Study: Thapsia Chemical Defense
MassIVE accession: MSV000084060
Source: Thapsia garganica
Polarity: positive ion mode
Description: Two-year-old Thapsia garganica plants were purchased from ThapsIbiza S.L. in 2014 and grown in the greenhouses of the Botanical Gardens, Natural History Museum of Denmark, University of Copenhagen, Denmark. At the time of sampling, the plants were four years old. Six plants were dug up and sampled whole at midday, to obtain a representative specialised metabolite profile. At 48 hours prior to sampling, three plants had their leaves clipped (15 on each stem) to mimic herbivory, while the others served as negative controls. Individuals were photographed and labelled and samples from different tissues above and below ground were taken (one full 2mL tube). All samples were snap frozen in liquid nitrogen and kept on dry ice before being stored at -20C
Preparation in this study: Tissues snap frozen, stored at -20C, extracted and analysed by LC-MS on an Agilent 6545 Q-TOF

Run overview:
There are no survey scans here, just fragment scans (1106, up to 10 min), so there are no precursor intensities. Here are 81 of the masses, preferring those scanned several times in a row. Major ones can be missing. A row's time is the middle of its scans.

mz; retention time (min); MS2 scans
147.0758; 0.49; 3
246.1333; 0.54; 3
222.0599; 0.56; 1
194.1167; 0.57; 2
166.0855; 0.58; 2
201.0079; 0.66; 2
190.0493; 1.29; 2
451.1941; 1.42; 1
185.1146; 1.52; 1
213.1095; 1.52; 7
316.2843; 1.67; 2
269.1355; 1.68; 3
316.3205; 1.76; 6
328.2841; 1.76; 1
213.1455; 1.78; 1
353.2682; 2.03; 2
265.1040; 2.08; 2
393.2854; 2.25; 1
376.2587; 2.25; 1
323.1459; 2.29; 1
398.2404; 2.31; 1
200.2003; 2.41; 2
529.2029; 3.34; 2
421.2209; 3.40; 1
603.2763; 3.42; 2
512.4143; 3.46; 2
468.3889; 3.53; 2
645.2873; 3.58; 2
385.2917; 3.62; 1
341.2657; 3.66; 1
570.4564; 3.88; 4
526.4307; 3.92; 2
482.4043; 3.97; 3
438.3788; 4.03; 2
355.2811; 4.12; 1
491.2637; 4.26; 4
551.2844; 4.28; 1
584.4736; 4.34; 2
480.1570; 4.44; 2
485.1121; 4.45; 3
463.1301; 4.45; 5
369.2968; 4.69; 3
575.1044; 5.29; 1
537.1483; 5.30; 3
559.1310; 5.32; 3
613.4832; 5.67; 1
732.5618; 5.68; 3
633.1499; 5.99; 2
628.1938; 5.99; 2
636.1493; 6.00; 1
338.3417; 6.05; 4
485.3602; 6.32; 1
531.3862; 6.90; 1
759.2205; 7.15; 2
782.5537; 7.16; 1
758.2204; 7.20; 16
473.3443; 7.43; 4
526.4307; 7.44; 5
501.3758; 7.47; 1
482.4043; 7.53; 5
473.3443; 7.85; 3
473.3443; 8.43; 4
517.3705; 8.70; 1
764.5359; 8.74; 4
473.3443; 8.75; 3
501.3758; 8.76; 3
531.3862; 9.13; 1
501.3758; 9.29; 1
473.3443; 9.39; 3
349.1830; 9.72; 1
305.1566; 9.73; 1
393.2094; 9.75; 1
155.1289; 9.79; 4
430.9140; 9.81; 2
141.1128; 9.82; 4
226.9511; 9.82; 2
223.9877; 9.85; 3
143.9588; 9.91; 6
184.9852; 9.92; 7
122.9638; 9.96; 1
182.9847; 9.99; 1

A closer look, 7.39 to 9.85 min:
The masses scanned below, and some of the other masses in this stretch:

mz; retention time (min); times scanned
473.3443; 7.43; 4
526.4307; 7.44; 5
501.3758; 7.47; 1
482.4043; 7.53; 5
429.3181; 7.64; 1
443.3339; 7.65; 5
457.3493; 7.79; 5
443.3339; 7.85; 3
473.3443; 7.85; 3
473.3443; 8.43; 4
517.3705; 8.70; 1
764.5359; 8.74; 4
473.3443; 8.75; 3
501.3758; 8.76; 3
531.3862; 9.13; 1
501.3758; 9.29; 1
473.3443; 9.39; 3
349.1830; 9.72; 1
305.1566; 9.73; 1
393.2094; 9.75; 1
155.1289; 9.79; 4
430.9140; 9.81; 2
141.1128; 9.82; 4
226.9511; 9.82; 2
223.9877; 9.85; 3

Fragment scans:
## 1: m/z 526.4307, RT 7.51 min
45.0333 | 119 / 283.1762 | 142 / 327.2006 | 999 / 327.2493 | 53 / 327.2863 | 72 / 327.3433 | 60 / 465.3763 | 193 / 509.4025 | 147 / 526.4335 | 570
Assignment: Ion C27H60NO8+, likely [M+NH4]+ of C27H56O8; structure open. Estimated probability 0.90. Likely class: Organooxygen compounds. A better scan would help confirm this.
Annotated peaks: 45.0333 C2H5O+ | 327.2006 C14H31O8+ | 465.3763 C25H53O7+ | 509.4025 C27H57O8+ | 526.4335 C27H60NO8+ (precursor)

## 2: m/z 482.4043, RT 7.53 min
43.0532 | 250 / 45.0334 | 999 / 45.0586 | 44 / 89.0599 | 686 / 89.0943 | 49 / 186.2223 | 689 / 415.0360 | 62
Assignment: Best ion formula, uncertain: C25H56NO7+. Estimated probability 0.64.
Annotated peaks: 43.0532 C3H7+ | 45.0334 C2H5O+ | 186.2223 C12H28N+

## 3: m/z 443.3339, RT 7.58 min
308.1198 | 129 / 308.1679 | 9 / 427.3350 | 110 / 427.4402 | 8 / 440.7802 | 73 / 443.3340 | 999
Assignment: Best ion formula, uncertain: C23H48NaO6+. A better scan would help confirm this.

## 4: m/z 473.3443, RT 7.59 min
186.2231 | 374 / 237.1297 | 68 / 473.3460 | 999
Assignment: Best ion formula, uncertain: C24H50NaO7+. A better scan would help confirm this.

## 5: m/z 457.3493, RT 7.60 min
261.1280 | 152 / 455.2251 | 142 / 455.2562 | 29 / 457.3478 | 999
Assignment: Ion formula C24H50NaO6+; adduct and structure open. A better scan would help confirm this.

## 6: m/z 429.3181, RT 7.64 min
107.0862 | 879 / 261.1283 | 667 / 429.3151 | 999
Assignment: Ion C22H46NaO6+, likely [M+Na]+ of C22H46O6; structure open. A better scan would help confirm this. Estimated probability 0.87.
Annotated peaks: 107.0862 C8H11+ | 261.1283 C10H22NaO6+ | 429.3151 C22H46NaO6+ (precursor)
Chance of each structure for C22H46O6 [M+Na]+: Laureth-5, CCCCCCCCCCCCOCCOCCOCCOCCOCCO (0.18) | CCCCCCCCCCC(C)OCCOCCOCCOCCOCCO (0.08) | CCCCCCCCC(C)CCOCCOCCOCCOCCOCCO (0.04) | none of these (0.70)

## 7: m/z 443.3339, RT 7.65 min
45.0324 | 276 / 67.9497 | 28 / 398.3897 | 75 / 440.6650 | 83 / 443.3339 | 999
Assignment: Best ion formula, uncertain: C23H48NaO6+. A better scan would help confirm this. Estimated probability 0.68.
Annotated peaks: 45.0324 C2H5O+ | 443.3339 C23H48NaO6+ (precursor)
Chance of each structure for C23H48O6 [M+Na]+: 2-[2-[2-[2-(2-tridecoxyethoxy)ethoxy]ethoxy]ethoxy]ethanol, CCCCCCCCCCCCCOCCOCCOCCOCCOCCO (0.17) | none of these (0.83)

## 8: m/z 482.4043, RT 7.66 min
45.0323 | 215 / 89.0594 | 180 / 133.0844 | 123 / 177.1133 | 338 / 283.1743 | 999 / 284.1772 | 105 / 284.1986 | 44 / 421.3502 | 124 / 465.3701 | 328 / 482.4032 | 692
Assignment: Ion formula C25H56NO7+; adduct and structure open. Estimated probability 0.98. Likely class: Organooxygen compounds.
Annotated peaks: 45.0323 C2H5O+ | 283.1743 C12H27O7+ | 421.3502 C23H49O6+ | 482.4032 C25H56NO7+ (precursor)

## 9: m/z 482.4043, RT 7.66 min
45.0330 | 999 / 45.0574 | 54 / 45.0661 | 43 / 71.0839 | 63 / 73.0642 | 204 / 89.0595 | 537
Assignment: Ion C25H56NO7+, likely [M+NH4]+ of C25H52O7; structure open. A better scan would help confirm this. Estimated probability 0.80.
Annotated peaks: 45.0330 C2H5O+ | 73.0642 C4H9O+
Chance of each structure for C25H52O7 [M+NH4]+: CCCCCCCCCCCCCOCCOCCOCCOCCOCCOCCO (0.09) | CCCCCCCCCCCC(C)OCCOCCOCCOCCOCCOCCO (in silico) (0.05) | none of these (0.86)

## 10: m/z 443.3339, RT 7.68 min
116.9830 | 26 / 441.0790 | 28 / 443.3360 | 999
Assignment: Best ion formula, uncertain: C23H48NaO6+. A better scan would help confirm this.

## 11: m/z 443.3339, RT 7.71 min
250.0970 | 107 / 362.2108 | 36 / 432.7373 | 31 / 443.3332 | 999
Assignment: Best ion formula, uncertain: C23H48NaO6+. A better scan would help confirm this.

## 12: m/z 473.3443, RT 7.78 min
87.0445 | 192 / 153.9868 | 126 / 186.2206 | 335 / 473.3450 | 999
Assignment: Best ion formula, uncertain: C24H50NaO7+. A better scan would help confirm this.

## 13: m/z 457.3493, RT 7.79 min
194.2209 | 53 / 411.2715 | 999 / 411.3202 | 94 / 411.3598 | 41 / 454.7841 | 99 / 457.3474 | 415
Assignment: Best ion formula, uncertain: C24H50NaO6+. A better scan would help confirm this.

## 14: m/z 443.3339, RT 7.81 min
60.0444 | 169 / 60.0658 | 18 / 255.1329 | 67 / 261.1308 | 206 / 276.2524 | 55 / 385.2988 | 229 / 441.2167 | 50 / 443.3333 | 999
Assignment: Best ion formula, uncertain: C23H48NaO6+. A better scan would help confirm this.

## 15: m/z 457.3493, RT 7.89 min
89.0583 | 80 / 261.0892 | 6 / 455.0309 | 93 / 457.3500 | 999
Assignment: Best ion formula, uncertain: C24H50NaO6+. A better scan would help confirm this.

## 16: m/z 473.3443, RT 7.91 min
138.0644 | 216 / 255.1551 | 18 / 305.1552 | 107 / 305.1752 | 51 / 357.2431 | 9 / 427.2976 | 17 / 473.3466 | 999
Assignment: Best ion formula, uncertain: C24H50NaO7+. Estimated probability 0.54.
Annotated peaks: 255.1551 C12H24NaO4+ | 305.1552 C12H26NaO7+ | 473.3466 C24H50NaO7+ (precursor)
Chance of each structure for C24H50O7 [M+Na]+: Hexaethylene glycol monododecyl ether, CCCCCCCCCCCCOCCOCCOCCOCCOCCOCCO (0.24) | none of these (0.76)

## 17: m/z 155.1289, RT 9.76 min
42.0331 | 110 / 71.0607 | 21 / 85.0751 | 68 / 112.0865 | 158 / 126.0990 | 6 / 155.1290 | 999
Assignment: Ion C7H15N4+, likely [M+H]+ of C7H14N4; structure open. Estimated probability 0.97.
Annotated peaks: 42.0331 C2H4N+ | 71.0607 C3H7N2+ | 85.0751 C4H9N2+ | 112.0865 C5H10N3+ | 155.1290 C7H15N4+ (precursor)
Chance of each structure for C7H14N4 [M+H]+: 1,3,6,8-tetrazatricyclo[4.3.1.13,8]undecane, C1CN2CN3CN1CN(C2)C3 (0.21) | 2-methyl-1,3,5,7-tetrazatricyclo[3.3.1.13,7]decane, CC1N2CN3CN(C2)CN1C3 (0.08) | CN1CN2CC(=N)CN(C1)C2 (in silico) (0.04) | none of these (0.67)

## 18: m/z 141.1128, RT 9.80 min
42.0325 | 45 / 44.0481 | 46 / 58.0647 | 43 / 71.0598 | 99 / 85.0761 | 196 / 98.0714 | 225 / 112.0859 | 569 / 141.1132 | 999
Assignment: Level 2: Methenamine | C6H12N4 | [M+H]+ | C1N2CN3CN1CN(C2)C3.
Annotated peaks: 58.0647 C3H8N+ | 71.0598 C3H7N2+ | 85.0761 C4H9N2+ | 98.0714 C4H8N3+ | 112.0859 C5H10N3+ | 141.1132 C6H13N4+ (precursor)

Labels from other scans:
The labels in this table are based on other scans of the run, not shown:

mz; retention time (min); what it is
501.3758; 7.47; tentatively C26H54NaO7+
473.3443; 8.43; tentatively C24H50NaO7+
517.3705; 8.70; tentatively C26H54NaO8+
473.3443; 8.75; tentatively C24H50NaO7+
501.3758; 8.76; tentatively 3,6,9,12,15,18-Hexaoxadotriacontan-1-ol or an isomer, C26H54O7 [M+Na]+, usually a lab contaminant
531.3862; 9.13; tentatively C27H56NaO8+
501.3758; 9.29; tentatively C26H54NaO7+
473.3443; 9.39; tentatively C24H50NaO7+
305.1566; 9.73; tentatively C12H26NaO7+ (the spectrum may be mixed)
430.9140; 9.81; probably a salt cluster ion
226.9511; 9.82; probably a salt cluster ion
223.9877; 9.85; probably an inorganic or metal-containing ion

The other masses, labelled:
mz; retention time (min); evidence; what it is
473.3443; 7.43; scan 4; tentatively C24H50NaO7+
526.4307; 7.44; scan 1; probably C27H56O8 [M+NH4]+
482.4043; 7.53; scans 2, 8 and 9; probably C25H52O7 [M+NH4]+
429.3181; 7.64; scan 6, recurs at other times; probably C22H46O6 [M+Na]+ (perhaps background, or a peak's tail)
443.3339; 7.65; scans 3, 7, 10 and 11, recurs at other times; tentatively C23H48NaO6+ (perhaps background, or a peak's tail)
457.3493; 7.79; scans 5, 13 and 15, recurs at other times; probably C24H50NaO6+ (perhaps background, or a peak's tail)
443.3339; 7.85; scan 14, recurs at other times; tentatively C23H48NaO6+ (perhaps background, or a peak's tail)
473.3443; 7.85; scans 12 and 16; tentatively C24H50NaO7+
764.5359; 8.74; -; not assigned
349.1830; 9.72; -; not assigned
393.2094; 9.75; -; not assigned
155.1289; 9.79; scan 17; probably C7H14N4 [M+H]+
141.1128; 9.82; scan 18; putatively Methenamine, C6H12N4 [M+H]+, usually a lab contaminant